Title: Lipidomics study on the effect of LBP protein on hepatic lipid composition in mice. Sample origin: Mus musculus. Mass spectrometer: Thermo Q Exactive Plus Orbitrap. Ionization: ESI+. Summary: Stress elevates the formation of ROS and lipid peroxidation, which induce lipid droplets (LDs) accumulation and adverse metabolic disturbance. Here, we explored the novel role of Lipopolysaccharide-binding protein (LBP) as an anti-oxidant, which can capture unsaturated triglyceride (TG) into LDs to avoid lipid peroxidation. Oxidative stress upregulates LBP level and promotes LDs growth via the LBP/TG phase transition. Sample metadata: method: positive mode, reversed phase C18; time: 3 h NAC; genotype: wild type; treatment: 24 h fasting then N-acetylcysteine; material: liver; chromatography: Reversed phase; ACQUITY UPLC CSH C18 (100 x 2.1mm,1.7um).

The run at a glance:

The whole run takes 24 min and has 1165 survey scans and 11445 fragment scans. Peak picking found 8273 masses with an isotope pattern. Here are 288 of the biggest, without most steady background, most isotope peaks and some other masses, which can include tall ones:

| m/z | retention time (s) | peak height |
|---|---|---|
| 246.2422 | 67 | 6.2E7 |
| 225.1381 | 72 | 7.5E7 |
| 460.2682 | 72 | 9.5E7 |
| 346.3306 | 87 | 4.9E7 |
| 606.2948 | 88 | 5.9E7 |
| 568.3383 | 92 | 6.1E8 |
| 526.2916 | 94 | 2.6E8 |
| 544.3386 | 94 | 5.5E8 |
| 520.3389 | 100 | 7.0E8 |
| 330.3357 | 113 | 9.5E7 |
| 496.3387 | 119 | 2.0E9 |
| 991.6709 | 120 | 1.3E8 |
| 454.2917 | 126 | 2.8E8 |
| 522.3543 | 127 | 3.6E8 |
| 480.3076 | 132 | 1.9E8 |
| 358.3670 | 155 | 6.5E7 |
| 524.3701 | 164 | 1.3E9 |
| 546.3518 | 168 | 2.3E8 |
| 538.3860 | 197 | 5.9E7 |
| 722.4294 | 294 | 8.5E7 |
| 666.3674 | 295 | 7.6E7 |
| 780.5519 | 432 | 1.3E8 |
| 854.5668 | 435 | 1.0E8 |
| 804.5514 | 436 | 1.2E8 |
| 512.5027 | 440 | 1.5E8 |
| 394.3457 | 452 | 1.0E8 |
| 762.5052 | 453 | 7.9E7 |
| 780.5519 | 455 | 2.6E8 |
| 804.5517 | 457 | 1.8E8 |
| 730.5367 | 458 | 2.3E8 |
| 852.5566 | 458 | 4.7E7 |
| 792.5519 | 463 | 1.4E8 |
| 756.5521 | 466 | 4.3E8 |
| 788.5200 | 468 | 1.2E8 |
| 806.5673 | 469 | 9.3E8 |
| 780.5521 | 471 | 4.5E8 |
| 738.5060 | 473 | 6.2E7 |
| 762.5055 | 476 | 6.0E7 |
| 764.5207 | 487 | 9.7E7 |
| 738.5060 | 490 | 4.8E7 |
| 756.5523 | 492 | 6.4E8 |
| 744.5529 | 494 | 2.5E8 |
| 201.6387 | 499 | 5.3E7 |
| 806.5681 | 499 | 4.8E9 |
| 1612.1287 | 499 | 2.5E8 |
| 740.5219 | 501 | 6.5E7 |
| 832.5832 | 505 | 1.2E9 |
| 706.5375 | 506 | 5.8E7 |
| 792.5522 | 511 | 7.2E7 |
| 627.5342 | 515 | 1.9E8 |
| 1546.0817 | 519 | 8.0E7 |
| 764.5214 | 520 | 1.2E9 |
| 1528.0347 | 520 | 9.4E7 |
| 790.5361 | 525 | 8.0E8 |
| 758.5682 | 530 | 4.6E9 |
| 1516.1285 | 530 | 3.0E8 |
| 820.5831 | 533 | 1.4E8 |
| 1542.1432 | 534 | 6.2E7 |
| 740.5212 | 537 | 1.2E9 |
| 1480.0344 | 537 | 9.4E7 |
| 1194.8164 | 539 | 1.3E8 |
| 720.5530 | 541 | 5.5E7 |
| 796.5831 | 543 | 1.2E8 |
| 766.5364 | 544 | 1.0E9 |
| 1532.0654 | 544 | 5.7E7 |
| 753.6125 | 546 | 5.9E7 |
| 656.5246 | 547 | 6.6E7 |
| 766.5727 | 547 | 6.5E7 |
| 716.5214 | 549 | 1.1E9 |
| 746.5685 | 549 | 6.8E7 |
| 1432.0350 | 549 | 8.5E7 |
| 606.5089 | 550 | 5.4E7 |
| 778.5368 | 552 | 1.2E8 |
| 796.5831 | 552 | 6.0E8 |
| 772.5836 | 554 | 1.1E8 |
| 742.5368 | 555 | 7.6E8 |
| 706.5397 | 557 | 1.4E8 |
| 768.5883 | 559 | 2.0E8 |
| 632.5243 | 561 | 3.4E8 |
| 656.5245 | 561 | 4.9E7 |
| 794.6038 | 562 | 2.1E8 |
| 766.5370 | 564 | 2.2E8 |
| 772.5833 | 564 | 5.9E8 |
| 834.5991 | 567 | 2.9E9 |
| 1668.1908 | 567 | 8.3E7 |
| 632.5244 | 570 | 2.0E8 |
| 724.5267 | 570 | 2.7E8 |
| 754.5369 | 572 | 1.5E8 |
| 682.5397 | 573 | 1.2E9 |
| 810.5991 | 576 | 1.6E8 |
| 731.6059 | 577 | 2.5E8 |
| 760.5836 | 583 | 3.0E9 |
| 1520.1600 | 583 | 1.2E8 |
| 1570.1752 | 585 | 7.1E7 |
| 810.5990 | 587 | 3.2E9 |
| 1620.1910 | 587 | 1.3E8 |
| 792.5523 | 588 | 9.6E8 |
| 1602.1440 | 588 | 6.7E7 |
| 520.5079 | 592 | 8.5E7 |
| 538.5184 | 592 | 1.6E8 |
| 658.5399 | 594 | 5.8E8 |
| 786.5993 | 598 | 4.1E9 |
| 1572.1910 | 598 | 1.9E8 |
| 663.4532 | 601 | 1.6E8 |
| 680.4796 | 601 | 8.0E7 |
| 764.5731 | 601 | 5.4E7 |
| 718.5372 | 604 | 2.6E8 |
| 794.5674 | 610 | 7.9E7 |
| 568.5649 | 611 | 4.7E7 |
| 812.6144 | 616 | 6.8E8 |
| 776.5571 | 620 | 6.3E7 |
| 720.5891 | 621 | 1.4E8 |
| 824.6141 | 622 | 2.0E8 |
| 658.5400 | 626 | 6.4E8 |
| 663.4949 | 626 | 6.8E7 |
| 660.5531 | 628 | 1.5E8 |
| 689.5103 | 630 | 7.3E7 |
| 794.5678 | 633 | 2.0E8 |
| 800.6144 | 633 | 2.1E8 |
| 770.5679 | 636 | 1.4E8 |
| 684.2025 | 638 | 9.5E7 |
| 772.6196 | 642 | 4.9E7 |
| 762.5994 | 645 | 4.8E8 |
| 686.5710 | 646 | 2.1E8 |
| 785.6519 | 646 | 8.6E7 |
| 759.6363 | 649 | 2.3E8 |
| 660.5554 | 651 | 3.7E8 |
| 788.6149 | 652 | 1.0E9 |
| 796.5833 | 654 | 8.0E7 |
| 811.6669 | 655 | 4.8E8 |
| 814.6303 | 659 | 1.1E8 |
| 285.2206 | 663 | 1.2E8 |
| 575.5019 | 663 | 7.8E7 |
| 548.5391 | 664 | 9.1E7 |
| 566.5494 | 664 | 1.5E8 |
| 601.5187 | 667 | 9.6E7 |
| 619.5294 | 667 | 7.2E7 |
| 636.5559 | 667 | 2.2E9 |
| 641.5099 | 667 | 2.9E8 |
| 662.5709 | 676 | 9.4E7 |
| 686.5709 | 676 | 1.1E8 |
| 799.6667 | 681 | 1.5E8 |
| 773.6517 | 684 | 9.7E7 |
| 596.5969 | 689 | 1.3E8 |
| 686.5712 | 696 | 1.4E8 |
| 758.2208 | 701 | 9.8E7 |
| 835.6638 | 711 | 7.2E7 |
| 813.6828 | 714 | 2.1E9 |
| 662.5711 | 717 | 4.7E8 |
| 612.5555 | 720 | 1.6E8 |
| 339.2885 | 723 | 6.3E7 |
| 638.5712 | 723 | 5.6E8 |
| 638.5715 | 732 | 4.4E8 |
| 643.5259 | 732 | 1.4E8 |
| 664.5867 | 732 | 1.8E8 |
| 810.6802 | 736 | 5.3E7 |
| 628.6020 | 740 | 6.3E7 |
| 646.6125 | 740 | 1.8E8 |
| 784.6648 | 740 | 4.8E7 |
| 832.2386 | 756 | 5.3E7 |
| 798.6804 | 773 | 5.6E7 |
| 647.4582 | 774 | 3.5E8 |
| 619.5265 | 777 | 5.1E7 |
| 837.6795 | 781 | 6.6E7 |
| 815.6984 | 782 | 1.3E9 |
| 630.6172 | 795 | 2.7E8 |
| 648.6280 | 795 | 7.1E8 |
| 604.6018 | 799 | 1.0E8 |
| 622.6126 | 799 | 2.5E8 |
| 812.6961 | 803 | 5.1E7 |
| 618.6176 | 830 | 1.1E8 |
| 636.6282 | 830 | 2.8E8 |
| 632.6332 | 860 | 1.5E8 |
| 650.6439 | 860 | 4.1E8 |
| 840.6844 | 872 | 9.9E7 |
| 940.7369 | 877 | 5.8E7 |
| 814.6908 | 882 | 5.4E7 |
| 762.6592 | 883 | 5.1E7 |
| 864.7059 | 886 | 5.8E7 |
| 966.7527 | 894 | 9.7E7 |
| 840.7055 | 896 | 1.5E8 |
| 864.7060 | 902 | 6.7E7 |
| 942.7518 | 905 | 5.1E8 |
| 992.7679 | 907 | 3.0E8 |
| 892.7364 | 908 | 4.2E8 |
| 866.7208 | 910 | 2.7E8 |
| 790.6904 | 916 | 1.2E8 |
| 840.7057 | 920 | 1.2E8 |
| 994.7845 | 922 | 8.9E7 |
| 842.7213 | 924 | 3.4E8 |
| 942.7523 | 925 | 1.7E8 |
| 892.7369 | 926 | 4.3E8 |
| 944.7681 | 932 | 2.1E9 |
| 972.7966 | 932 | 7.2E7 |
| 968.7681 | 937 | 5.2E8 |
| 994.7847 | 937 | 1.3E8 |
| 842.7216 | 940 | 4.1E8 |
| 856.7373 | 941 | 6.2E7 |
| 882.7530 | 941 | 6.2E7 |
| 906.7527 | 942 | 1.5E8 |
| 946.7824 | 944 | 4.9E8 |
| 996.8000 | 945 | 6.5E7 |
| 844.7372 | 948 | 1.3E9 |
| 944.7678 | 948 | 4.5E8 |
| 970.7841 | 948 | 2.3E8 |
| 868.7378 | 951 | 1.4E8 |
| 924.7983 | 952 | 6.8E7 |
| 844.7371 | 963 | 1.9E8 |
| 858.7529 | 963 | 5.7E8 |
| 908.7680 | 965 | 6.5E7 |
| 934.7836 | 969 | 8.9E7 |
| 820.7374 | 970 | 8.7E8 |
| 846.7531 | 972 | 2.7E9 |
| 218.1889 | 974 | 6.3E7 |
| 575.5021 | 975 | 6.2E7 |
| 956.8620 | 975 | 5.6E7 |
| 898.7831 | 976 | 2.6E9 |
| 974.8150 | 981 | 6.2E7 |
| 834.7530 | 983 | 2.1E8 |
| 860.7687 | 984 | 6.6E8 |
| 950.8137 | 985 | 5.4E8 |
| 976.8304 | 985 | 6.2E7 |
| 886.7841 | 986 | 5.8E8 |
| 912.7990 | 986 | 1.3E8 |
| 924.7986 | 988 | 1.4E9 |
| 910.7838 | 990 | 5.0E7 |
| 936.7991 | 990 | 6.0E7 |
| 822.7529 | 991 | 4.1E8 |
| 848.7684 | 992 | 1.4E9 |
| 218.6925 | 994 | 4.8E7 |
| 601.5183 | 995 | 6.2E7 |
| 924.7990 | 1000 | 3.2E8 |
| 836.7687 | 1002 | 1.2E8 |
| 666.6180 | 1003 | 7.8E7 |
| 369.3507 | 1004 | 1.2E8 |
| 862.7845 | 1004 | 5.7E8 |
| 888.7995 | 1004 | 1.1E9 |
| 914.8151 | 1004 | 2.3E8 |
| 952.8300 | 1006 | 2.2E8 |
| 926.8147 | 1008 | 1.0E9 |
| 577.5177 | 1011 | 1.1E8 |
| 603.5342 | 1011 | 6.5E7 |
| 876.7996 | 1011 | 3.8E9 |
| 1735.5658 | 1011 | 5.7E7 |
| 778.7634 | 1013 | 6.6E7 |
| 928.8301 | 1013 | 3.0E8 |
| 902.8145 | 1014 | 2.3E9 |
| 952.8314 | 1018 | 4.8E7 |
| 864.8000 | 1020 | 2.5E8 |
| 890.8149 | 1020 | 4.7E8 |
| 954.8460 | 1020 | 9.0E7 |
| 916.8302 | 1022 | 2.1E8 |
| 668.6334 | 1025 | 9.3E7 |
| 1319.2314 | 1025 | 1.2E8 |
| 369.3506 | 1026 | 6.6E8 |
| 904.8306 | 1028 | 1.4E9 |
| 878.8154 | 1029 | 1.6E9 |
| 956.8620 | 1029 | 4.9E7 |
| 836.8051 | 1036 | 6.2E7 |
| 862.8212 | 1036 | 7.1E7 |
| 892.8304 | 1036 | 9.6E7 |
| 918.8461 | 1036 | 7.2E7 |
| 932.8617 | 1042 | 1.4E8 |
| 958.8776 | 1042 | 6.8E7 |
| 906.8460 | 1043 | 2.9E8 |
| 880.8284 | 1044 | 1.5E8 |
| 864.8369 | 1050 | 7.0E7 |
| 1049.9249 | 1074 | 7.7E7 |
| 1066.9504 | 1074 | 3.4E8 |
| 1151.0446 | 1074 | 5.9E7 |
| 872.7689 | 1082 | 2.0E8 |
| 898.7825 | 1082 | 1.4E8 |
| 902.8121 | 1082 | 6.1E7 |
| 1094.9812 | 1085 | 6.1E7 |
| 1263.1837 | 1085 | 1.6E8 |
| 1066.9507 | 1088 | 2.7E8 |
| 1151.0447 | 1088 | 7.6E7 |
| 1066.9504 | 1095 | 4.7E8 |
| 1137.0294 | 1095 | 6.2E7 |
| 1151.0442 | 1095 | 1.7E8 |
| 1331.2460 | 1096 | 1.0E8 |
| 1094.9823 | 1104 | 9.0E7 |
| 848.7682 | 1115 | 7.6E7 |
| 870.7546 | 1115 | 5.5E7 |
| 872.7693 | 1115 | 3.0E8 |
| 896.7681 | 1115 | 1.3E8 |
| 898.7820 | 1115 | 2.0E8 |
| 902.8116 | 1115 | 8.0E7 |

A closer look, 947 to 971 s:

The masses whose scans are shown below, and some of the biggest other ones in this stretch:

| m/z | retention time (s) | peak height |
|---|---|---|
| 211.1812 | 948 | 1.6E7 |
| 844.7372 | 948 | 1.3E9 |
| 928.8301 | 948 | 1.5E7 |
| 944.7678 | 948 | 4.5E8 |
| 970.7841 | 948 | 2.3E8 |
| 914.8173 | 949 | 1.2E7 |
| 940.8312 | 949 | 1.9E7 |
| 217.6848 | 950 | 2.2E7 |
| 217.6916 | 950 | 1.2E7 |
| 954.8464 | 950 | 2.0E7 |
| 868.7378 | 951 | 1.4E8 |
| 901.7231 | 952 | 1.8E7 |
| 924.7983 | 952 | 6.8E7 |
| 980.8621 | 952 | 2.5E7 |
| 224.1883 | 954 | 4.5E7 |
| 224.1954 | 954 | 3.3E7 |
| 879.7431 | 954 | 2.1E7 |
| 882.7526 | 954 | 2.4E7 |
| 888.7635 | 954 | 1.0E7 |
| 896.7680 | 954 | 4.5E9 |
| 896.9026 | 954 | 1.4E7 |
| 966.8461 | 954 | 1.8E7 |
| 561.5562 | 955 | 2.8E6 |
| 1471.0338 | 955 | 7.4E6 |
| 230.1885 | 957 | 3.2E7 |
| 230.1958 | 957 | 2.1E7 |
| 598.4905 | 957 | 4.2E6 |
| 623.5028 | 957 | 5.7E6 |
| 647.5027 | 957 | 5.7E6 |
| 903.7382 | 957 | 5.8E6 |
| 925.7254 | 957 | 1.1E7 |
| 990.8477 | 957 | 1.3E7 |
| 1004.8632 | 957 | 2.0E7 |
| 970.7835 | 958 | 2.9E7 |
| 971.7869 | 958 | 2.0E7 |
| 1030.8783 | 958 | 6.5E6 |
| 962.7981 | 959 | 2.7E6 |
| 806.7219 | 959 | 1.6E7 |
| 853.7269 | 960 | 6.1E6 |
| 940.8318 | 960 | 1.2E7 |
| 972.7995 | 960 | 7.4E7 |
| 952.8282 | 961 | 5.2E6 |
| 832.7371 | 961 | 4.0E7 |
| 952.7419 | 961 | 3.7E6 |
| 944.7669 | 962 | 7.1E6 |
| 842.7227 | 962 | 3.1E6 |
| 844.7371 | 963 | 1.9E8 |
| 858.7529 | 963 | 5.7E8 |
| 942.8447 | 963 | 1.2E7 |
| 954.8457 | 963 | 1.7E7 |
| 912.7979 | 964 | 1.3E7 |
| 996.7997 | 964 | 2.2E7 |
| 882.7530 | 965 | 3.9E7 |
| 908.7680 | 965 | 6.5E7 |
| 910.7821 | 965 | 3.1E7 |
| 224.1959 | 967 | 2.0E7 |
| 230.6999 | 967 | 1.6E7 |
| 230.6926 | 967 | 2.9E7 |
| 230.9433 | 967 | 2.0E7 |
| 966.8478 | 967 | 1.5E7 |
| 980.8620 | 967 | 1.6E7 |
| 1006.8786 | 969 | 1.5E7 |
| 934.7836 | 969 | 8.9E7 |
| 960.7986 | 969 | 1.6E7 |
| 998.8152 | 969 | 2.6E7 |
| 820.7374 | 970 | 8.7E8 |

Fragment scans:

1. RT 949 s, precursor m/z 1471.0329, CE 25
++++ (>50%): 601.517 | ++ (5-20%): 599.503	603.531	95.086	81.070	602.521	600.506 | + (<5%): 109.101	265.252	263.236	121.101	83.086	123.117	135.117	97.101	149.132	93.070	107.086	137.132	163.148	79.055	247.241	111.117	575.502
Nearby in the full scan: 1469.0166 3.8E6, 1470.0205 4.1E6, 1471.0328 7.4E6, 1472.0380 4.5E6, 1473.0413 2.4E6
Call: Composition C81H148NO17P2+; not identified further. The selected precursor is its M+2 isotope peak.

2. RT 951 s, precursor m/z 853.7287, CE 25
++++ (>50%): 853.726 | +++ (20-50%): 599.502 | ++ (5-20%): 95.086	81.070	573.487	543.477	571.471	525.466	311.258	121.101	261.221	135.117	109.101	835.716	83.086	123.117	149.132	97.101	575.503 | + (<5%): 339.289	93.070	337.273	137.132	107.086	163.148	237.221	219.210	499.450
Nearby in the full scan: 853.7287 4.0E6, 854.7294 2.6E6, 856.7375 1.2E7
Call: C55H97O6+; most likely C55H96O6 as [M+H]+. No structure assigned.
Assigned peaks:
- 853.726 precursor
- 835.716 C55H95O5+ (loss of H2O)
- 599.502 C39H67O4+
- 575.503 C37H67O4+
- 573.487 C37H65O4+
- 571.471 C37H63O4+
- 543.477 C36H63O3+
- 525.466 C36H61O2+
- 499.450 C34H59O2+
- 339.289 C21H39O3+
- 337.273 C21H37O3+
- 311.258 C19H35O3+
- 261.221 C18H29O+
- 237.221 C16H29O+
- 219.210 C16H27+
- 163.148 C12H19+
- 149.132 C11H17+
- 137.132 C10H17+
- 135.117 C10H15+
- 123.117 C9H15+
- 121.101 C9H13+
- 109.101 C8H13+
- 107.086 C8H11+
- 97.101 C7H13+
- 95.086 C7H11+
- 93.070 C7H9+
- 83.086 C6H11+
- 81.070 C6H9+

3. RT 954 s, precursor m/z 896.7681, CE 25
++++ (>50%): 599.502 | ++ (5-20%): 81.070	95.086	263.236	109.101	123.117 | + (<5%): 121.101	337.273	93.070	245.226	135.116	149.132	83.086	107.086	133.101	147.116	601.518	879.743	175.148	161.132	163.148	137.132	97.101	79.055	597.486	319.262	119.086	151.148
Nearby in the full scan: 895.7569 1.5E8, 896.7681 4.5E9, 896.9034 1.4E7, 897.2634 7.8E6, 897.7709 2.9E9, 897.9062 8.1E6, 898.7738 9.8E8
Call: [M+NH4]+ of TG 54:6, C57H98O6 (rule-based lipid annotation).
Assigned peaks:
- 123.117 C9H15+
- 121.101 C9H13+
- 109.101 C8H13+
- 95.086 C7H11+
- 93.070 C7H9+
- 81.070 C6H9+

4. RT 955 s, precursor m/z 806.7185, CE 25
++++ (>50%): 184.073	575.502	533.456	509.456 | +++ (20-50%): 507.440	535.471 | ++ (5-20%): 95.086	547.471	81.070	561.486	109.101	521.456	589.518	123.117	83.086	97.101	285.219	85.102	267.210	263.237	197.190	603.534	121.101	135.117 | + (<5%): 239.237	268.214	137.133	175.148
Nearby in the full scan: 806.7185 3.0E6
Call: Level 3: TG 47:2 | C50H92O6 | [M+NH4]+.
Assigned peaks:
- 603.534 C39H71O4+
- 589.518 C38H69O4+
- 575.502 C37H67O4+
- 547.471 C35H63O4+
- 533.456 C34H61O4+
- 521.456 C33H61O4+
- 509.456 C32H61O4+
- 507.440 C32H59O4+
- 263.237 C18H31O+
- 239.237 C16H31O+
- 197.190 C13H25O+
- 175.148 C13H19+
- 137.133 C10H17+
- 135.117 C10H15+
- 123.117 C9H15+
- 121.101 C9H13+
- 109.101 C8H13+
- 97.101 C7H13+
- 95.086 C7H11+
- 85.102 C6H13+
- 83.086 C6H11+
- 81.070 C6H9+

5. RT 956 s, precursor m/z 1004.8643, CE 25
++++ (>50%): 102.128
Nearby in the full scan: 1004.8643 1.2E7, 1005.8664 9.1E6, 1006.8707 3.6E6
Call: Tentative composition C65H114NO6+. This scan alone may not settle the call.

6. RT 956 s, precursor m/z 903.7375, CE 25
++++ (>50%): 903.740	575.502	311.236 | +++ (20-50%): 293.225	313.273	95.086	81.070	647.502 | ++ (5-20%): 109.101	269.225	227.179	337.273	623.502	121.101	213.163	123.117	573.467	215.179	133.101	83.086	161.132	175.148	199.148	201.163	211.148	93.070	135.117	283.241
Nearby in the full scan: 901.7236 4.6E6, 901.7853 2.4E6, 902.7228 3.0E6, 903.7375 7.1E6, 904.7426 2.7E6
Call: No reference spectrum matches. No confident formula. Fragments with one fitting formula: 135.117 C10H15+, 133.101 C10H13+, 123.117 C9H15+, 121.101 C9H13+, 109.101 C8H13+, 95.086 C7H11+, 93.070 C7H9+, 83.086 C6H11+, 81.070 C6H9+.

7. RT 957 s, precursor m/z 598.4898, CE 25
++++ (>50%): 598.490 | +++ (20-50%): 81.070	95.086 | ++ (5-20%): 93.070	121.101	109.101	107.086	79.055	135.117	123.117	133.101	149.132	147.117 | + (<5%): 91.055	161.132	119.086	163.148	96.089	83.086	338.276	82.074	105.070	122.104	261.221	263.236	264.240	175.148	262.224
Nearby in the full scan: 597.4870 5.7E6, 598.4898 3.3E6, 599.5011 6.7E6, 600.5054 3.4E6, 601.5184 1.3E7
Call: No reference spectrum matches. No confident formula. Fragments with one fitting formula: 163.148 C12H19+, 149.132 C11H17+, 147.117 C11H15+, 135.117 C10H15+, 133.101 C10H13+, 123.117 C9H15+, 121.101 C9H13+, 119.086 C9H11+, 109.101 C8H13+, 107.086 C8H11+, 105.070 C8H9+, 95.086 C7H11+, 93.070 C7H9+, 91.055 C7H7+, 83.086 C6H11+, 81.070 C6H9+, 79.055 C6H7+.

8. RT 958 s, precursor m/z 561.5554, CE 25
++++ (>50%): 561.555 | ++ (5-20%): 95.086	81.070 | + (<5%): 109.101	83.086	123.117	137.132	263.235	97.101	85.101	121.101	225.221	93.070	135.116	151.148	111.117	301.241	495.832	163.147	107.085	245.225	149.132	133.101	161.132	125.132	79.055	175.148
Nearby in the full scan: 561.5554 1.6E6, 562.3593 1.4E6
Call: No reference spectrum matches. No confident formula. Fragments with one fitting formula: 161.132 C12H17+, 149.132 C11H17+, 137.132 C10H17+, 133.101 C10H13+, 125.132 C9H17+, 123.117 C9H15+, 121.101 C9H13+, 111.117 C8H15+, 109.101 C8H13+, 107.085 C8H11+, 97.101 C7H13+, 95.086 C7H11+, 93.070 C7H9+, 85.101 C6H13+, 83.086 C6H11+, 81.070 C6H9+, 79.055 C6H7+.

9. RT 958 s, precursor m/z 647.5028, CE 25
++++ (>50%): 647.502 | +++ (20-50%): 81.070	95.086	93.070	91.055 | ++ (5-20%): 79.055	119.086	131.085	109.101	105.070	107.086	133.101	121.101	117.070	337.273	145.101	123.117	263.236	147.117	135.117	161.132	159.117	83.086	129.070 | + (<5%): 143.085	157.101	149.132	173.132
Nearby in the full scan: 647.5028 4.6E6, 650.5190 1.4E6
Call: Tentative composition C41H68NaO4+. This ion alone may not settle the call.
Assigned peaks:
- 647.502 precursor
- 337.273 C19H38NaO3+
- 263.236 C16H32NaO+
- 173.132 C13H17+
- 161.132 C12H17+
- 159.117 C12H15+
- 157.101 C12H13+
- 149.132 C11H17+
- 147.117 C11H15+
- 145.101 C11H13+
- 143.085 C11H11+
- 135.117 C10H15+
- 133.101 C10H13+
- 131.085 C10H11+
- 129.070 C10H9+
- 123.117 C9H15+
- 121.101 C9H13+
- 119.086 C9H11+
- 117.070 C9H9+
- 109.101 C8H13+
- 107.086 C8H11+
- 105.070 C8H9+
- 95.086 C7H11+
- 93.070 C7H9+
- 91.055 C7H7+
- 83.086 C6H11+
- 81.070 C6H9+
- 79.055 C6H7+

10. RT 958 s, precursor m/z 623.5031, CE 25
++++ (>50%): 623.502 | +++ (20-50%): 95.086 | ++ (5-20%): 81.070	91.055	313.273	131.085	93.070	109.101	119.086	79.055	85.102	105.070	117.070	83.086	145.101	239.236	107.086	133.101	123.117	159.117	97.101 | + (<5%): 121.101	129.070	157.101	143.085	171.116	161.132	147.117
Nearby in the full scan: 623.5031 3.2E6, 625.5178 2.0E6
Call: C41H67O4+; most likely C41H68O5 as [M+H-H2O]+. No structure assigned.
Assigned peaks:
- 623.502 precursor
- 239.236 C16H31O+
- 171.116 C13H15+
- 161.132 C12H17+
- 159.117 C12H15+
- 157.101 C12H13+
- 147.117 C11H15+
- 145.101 C11H13+
- 143.085 C11H11+
- 133.101 C10H13+
- 131.085 C10H11+
- 129.070 C10H9+
- 123.117 C9H15+
- 121.101 C9H13+
- 119.086 C9H11+
- 117.070 C9H9+
- 109.101 C8H13+
- 107.086 C8H11+
- 105.070 C8H9+
- 97.101 C7H13+
- 95.086 C7H11+
- 93.070 C7H9+
- 91.055 C7H7+
- 85.102 C6H13+
- 83.086 C6H11+
- 81.070 C6H9+
- 79.055 C6H7+

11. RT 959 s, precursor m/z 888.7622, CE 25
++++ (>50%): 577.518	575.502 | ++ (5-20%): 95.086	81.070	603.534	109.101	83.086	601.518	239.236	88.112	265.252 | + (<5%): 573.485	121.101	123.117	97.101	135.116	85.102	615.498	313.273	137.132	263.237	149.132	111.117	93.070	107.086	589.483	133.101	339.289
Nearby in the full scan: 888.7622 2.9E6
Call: Tentative composition C55H102NO7+.
Assigned peaks:
- 603.534 C39H71O4+
- 601.518 C39H69O4+
- 577.518 C37H69O4+
- 575.502 C37H67O4+
- 135.116 C10H15+
- 123.117 C9H15+
- 121.101 C9H13+
- 109.101 C8H13+
- 97.101 C7H13+
- 95.086 C7H11+
- 83.086 C6H11+
- 81.070 C6H9+

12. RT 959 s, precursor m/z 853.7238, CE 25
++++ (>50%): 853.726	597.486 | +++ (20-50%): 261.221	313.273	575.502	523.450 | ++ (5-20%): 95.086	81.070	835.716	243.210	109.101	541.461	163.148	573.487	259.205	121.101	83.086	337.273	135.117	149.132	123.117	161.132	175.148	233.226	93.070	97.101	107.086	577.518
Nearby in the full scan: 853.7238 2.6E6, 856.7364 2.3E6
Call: Composition C55H97O6+; not identified further.
Assigned peaks:
- 853.726 precursor
- 835.716 C55H95O5+ (loss of H2O)
- 597.486 C39H65O4+
- 577.518 C37H69O4+
- 575.502 C37H67O4+
- 573.487 C37H65O4+
- 541.461 C36H61O3+
- 523.450 C36H59O2+
- 337.273 C21H37O3+
- 313.273 C19H37O3+
- 259.205 C18H27O+
- 243.210 C18H27+
- 233.226 C17H29+
- 175.148 C13H19+
- 163.148 C12H19+
- 161.132 C12H17+
- 149.132 C11H17+
- 135.117 C10H15+
- 123.117 C9H15+
- 121.101 C9H13+
- 109.101 C8H13+
- 107.086 C8H11+
- 97.101 C7H13+
- 95.086 C7H11+
- 93.070 C7H9+
- 83.086 C6H11+
- 81.070 C6H9+

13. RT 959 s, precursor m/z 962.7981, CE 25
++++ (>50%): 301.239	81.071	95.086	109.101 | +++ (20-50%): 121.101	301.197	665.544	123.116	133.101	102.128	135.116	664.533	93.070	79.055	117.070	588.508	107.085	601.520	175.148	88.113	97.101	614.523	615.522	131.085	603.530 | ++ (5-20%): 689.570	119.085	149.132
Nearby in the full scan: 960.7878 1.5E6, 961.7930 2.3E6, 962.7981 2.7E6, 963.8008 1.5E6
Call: Tentative composition C62H106NO6+. The selected precursor is its M+2 isotope peak.

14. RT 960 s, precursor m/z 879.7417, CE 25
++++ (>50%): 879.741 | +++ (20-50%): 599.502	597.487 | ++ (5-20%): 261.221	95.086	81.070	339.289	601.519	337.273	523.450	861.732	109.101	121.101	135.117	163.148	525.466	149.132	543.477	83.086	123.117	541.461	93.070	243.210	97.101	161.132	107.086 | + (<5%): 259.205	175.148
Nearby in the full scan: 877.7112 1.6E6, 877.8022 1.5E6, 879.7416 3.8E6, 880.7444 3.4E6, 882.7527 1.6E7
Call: Comes out with scan 3, and together they fit one molecule, C57H98O6, as [M+NH4]+ there and [M+H]+ here. That would make the ion C57H99O6+.
Assigned peaks:
- 879.741 precursor
- 861.732 C57H97O5+ (loss of H2O)
- 601.519 C39H69O4+
- 599.502 C39H67O4+
- 597.487 C39H65O4+
- 543.477 C36H63O3+
- 541.461 C36H61O3+
- 525.466 C36H61O2+
- 523.450 C36H59O2+
- 339.289 C21H39O3+
- 337.273 C21H37O3+
- 261.221 C18H29O+
- 259.205 C18H27O+
- 243.210 C18H27+
- 175.148 C13H19+
- 163.148 C12H19+
- 161.132 C12H17+
- 149.132 C11H17+
- 135.117 C10H15+
- 123.117 C9H15+
- 121.101 C9H13+
- 109.101 C8H13+
- 107.086 C8H11+
- 97.101 C7H13+
- 95.086 C7H11+
- 93.070 C7H9+
- 83.086 C6H11+
- 81.070 C6H9+

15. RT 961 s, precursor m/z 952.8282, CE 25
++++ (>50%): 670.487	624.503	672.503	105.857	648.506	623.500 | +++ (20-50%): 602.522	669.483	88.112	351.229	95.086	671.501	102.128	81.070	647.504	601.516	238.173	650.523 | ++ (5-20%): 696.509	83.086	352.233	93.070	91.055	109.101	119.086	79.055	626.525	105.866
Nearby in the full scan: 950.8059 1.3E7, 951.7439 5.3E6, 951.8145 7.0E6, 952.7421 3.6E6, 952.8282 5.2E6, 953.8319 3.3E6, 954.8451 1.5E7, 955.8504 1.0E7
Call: Tentative composition C61H110NO6+. This scan alone may not settle the call.

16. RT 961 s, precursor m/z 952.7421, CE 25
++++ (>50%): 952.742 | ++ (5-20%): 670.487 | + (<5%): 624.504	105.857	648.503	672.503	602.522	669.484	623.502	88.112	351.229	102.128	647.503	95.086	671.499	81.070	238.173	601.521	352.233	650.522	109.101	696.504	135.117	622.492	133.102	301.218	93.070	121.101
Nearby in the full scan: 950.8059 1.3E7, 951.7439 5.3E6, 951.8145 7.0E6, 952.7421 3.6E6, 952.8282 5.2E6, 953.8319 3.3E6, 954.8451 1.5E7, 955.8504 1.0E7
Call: Tentative composition C61H100NaO6+. The selected precursor is its M+1 isotope peak. The spectrum may be mixed.

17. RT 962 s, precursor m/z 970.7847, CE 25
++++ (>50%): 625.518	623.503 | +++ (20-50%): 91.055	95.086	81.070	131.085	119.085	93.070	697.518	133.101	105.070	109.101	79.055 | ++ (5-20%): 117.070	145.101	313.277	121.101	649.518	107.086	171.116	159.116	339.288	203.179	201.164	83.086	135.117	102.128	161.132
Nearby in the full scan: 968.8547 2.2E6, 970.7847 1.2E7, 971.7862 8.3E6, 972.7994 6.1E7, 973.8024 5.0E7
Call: Composition C63H104NO6+; not identified further. Class: Glycerolipids.
Assigned peaks:
- 697.518 C47H69O4+
- 649.518 C43H69O4+
- 625.518 C41H69O4+
- 623.503 C41H67O4+
- 313.277 C22H35N+•
- 203.179 C15H23+
- 201.164 C15H21+
- 171.116 C13H15+
- 161.132 C12H17+
- 159.116 C12H15+
- 145.101 C11H13+
- 135.117 C10H15+
- 133.101 C10H13+
- 131.085 C10H11+
- 121.101 C9H13+
- 119.085 C9H11+
- 117.070 C9H9+
- 109.101 C8H13+
- 107.086 C8H11+
- 105.070 C8H9+
- 95.086 C7H11+
- 93.070 C7H9+
- 91.055 C7H7+
- 83.086 C6H11+
- 81.070 C6H9+
- 79.055 C6H7+

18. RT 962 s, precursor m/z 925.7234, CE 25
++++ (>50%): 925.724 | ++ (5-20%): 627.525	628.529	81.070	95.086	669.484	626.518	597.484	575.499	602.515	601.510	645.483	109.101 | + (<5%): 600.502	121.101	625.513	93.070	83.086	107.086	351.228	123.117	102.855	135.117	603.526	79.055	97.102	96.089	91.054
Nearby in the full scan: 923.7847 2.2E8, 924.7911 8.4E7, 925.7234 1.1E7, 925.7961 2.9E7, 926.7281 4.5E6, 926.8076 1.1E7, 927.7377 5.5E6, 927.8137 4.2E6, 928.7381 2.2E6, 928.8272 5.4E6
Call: Composition C59H98NaO6+; not identified further. This ion alone may not settle the call. The spectrum may be mixed.

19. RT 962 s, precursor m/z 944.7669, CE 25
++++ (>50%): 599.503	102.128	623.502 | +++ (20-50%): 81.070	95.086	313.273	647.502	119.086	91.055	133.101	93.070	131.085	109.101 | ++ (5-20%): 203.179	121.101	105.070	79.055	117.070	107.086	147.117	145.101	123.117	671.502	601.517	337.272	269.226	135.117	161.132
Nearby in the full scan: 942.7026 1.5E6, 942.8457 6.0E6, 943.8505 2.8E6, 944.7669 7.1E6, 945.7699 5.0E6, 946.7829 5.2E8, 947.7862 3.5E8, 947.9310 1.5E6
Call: Composition C61H102NO6+; not identified further. Class: Glycerolipids.
Assigned peaks:
- 671.502 C45H67O4+
- 623.502 C41H67O4+
- 599.503 C39H67O4+
- 203.179 C15H23+
- 161.132 C12H17+
- 147.117 C11H15+
- 145.101 C11H13+
- 135.117 C10H15+
- 133.101 C10H13+
- 131.085 C10H11+
- 123.117 C9H15+
- 121.101 C9H13+
- 119.086 C9H11+
- 117.070 C9H9+
- 109.101 C8H13+
- 107.086 C8H11+
- 105.070 C8H9+
- 95.086 C7H11+
- 93.070 C7H9+
- 91.055 C7H7+
- 81.070 C6H9+
- 79.055 C6H7+

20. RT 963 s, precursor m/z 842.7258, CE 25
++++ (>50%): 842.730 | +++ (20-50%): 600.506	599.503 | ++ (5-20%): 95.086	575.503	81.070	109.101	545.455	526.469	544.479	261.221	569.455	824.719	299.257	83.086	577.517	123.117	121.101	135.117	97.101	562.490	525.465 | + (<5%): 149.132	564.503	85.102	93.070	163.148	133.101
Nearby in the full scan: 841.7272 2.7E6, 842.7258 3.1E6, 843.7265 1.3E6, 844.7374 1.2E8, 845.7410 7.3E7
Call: Level 3: TG 50:5 | C53H92O6 | [M+NH4]+. Only the total of carbons and double bonds is known.
Assigned peaks:
- 842.730 precursor
- 599.503 C39H67O4+
- 575.503 C37H67O4+
- 545.455 C35H61O4+
- 261.221 C18H29O+
- 163.148 C12H19+
- 149.132 C11H17+
- 135.117 C10H15+
- 133.101 C10H13+
- 123.117 C9H15+
- 121.101 C9H13+
- 109.101 C8H13+
- 97.101 C7H13+
- 95.086 C7H11+
- 93.070 C7H9+
- 85.102 C6H13+
- 83.086 C6H11+
- 81.070 C6H9+

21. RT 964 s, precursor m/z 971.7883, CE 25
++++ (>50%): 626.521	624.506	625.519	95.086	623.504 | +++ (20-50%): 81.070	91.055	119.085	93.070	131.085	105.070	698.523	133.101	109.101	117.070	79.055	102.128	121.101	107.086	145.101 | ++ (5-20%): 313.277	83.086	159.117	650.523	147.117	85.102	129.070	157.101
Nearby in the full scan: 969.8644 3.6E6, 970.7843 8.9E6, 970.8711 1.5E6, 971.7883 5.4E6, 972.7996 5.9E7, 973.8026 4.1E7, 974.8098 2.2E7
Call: Composition C63H104NO6+; not identified further. Class: Glycerolipids. The selected precursor is its M+1 isotope peak.

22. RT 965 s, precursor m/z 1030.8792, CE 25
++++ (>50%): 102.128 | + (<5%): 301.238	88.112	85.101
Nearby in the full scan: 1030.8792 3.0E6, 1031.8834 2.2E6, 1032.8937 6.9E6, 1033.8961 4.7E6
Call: Tentative composition C67H116NO6+. This spectrum alone may not be enough to confirm it.

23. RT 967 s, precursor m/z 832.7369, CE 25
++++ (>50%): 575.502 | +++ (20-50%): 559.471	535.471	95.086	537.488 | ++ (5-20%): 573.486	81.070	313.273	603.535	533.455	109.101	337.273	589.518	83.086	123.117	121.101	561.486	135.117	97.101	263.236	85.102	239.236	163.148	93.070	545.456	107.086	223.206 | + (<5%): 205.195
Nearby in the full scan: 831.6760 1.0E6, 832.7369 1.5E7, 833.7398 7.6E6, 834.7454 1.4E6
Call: Level 3: TG 49:3 | C52H94O6 | [M+NH4]+.
Assigned peaks:
- 603.535 C39H71O4+
- 589.518 C38H69O4+
- 575.502 C37H67O4+
- 573.486 C37H65O4+
- 559.471 C36H63O4+
- 545.456 C35H61O4+
- 537.488 C34H65O4+
- 535.471 C34H63O4+
- 313.273 C19H37O3+
- 239.236 C16H31O+
- 223.206 C15H27O+
- 205.195 C15H25+
- 163.148 C12H19+
- 135.117 C10H15+
- 123.117 C9H15+
- 121.101 C9H13+
- 109.101 C8H13+
- 107.086 C8H11+
- 97.101 C7H13+
- 95.086 C7H11+
- 93.070 C7H9+
- 85.102 C6H13+
- 83.086 C6H11+
- 81.070 C6H9+

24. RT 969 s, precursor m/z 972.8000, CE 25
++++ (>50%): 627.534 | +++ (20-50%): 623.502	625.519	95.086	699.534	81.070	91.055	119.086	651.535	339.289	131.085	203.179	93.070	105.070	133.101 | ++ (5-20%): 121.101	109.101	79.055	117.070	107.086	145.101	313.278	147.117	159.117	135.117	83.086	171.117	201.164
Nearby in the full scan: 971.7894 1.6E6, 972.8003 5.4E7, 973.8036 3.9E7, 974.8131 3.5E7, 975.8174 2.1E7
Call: C63H106NO6+; most likely C63H102O6 as [M+NH4]+. No structure assigned.
Assigned peaks:
- 699.534 C47H71O4+
- 651.535 C43H71O4+
- 627.534 C41H71O4+
- 625.519 C41H69O4+
- 623.502 C41H67O4+
- 339.289 C21H39O3+
- 313.278 C22H35N+•
- 203.179 C15H23+
- 201.164 C15H21+
- 171.117 C13H15+
- 159.117 C12H15+
- 147.117 C11H15+
- 145.101 C11H13+
- 135.117 C10H15+
- 133.101 C10H13+
- 131.085 C10H11+
- 121.101 C9H13+
- 119.086 C9H11+
- 117.070 C9H9+
- 109.101 C8H13+
- 107.086 C8H11+
- 105.070 C8H9+
- 95.086 C7H11+
- 93.070 C7H9+
- 91.055 C7H7+
- 83.086 C6H11+
- 81.070 C6H9+
- 79.055 C6H7+

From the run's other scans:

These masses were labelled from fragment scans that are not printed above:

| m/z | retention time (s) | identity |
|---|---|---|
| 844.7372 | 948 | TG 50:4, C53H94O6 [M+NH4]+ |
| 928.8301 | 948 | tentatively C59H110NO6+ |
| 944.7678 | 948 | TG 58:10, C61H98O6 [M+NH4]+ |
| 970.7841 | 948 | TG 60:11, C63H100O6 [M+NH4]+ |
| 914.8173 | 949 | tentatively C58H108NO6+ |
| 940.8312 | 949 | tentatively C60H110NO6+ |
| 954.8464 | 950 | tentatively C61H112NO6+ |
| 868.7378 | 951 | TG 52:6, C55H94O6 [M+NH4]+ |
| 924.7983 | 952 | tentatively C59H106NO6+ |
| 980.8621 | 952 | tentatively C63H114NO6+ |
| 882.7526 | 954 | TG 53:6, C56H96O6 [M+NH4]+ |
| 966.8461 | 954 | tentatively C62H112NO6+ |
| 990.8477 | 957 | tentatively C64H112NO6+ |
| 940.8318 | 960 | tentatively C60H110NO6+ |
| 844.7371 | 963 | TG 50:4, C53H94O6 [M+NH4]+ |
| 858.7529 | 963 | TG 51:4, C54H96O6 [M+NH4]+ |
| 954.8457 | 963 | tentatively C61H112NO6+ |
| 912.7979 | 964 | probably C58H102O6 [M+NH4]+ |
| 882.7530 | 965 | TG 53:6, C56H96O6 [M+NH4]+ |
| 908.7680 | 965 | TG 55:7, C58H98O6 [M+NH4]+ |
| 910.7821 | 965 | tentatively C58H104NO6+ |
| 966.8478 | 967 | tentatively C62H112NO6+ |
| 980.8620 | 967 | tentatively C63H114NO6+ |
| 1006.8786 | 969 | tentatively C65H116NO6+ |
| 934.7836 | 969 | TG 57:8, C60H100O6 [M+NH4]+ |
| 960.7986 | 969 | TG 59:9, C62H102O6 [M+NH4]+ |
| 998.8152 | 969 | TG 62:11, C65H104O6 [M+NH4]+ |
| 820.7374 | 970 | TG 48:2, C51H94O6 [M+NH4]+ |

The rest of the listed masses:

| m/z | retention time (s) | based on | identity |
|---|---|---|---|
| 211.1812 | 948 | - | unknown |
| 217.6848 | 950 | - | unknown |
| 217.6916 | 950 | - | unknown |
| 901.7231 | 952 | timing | probably [M+Na]+ of the molecule that gives 896.7680 (TG 54:6) |
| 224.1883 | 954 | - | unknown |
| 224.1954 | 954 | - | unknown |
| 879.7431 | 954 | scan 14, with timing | probably [M+H]+ of the molecule that gives 896.7680 (TG 54:6) |
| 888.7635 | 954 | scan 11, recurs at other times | tentatively C55H102NO7+ (perhaps background, or a peak's tail) |
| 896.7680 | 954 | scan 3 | TG 54:6, C57H98O6 [M+NH4]+ |
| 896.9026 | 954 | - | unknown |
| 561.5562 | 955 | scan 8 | unknown |
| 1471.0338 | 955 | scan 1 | perhaps an isotope peak of C81H148NO17P2+ |
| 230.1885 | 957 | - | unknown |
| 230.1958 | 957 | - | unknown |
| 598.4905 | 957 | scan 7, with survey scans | probably an isotope peak of 597.4875 |
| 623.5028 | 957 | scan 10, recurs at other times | probably C41H68O5 [M+H-H2O]+ (perhaps background, or a peak's tail) |
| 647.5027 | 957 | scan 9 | tentatively C41H68NaO4+ |
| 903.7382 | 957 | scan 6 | unknown |
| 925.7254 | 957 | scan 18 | probably C59H98NaO6+ (the spectrum may be mixed) |
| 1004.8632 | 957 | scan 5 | tentatively C65H114NO6+ |
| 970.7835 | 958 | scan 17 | C63H104NO6+ |
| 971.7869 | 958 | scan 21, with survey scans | probably an isotope peak of 970.7835 |
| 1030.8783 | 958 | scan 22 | tentatively C67H116NO6+ |
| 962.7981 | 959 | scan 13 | perhaps an isotope peak of C62H106NO6+ |
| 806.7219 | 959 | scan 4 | TG 47:2, C50H92O6 [M+NH4]+ |
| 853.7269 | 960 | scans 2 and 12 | probably C55H96O6 [M+H]+ |
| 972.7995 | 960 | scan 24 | probably C63H102O6 [M+NH4]+ |
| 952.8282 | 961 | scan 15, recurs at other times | tentatively C61H110NO6+ (perhaps background, or a peak's tail) |
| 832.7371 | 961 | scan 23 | TG 49:3, C52H94O6 [M+NH4]+ |
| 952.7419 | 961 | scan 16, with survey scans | probably an isotope peak of 951.7417 |
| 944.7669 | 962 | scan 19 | C61H102NO6+ |
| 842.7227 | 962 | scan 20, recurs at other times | TG 50:5, C53H92O6 [M+NH4]+ (perhaps background, or a peak's tail) |
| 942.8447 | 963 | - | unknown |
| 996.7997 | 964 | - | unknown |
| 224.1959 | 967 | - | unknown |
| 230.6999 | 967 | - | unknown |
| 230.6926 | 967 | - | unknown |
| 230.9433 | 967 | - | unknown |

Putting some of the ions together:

- At 954 s, 3 masses probably come from one molecule, TG 54:6 (C57H98O6): 896.7680 [M+NH4]+, 879.7431 [M+H]+ and 901.7231 [M+Na]+.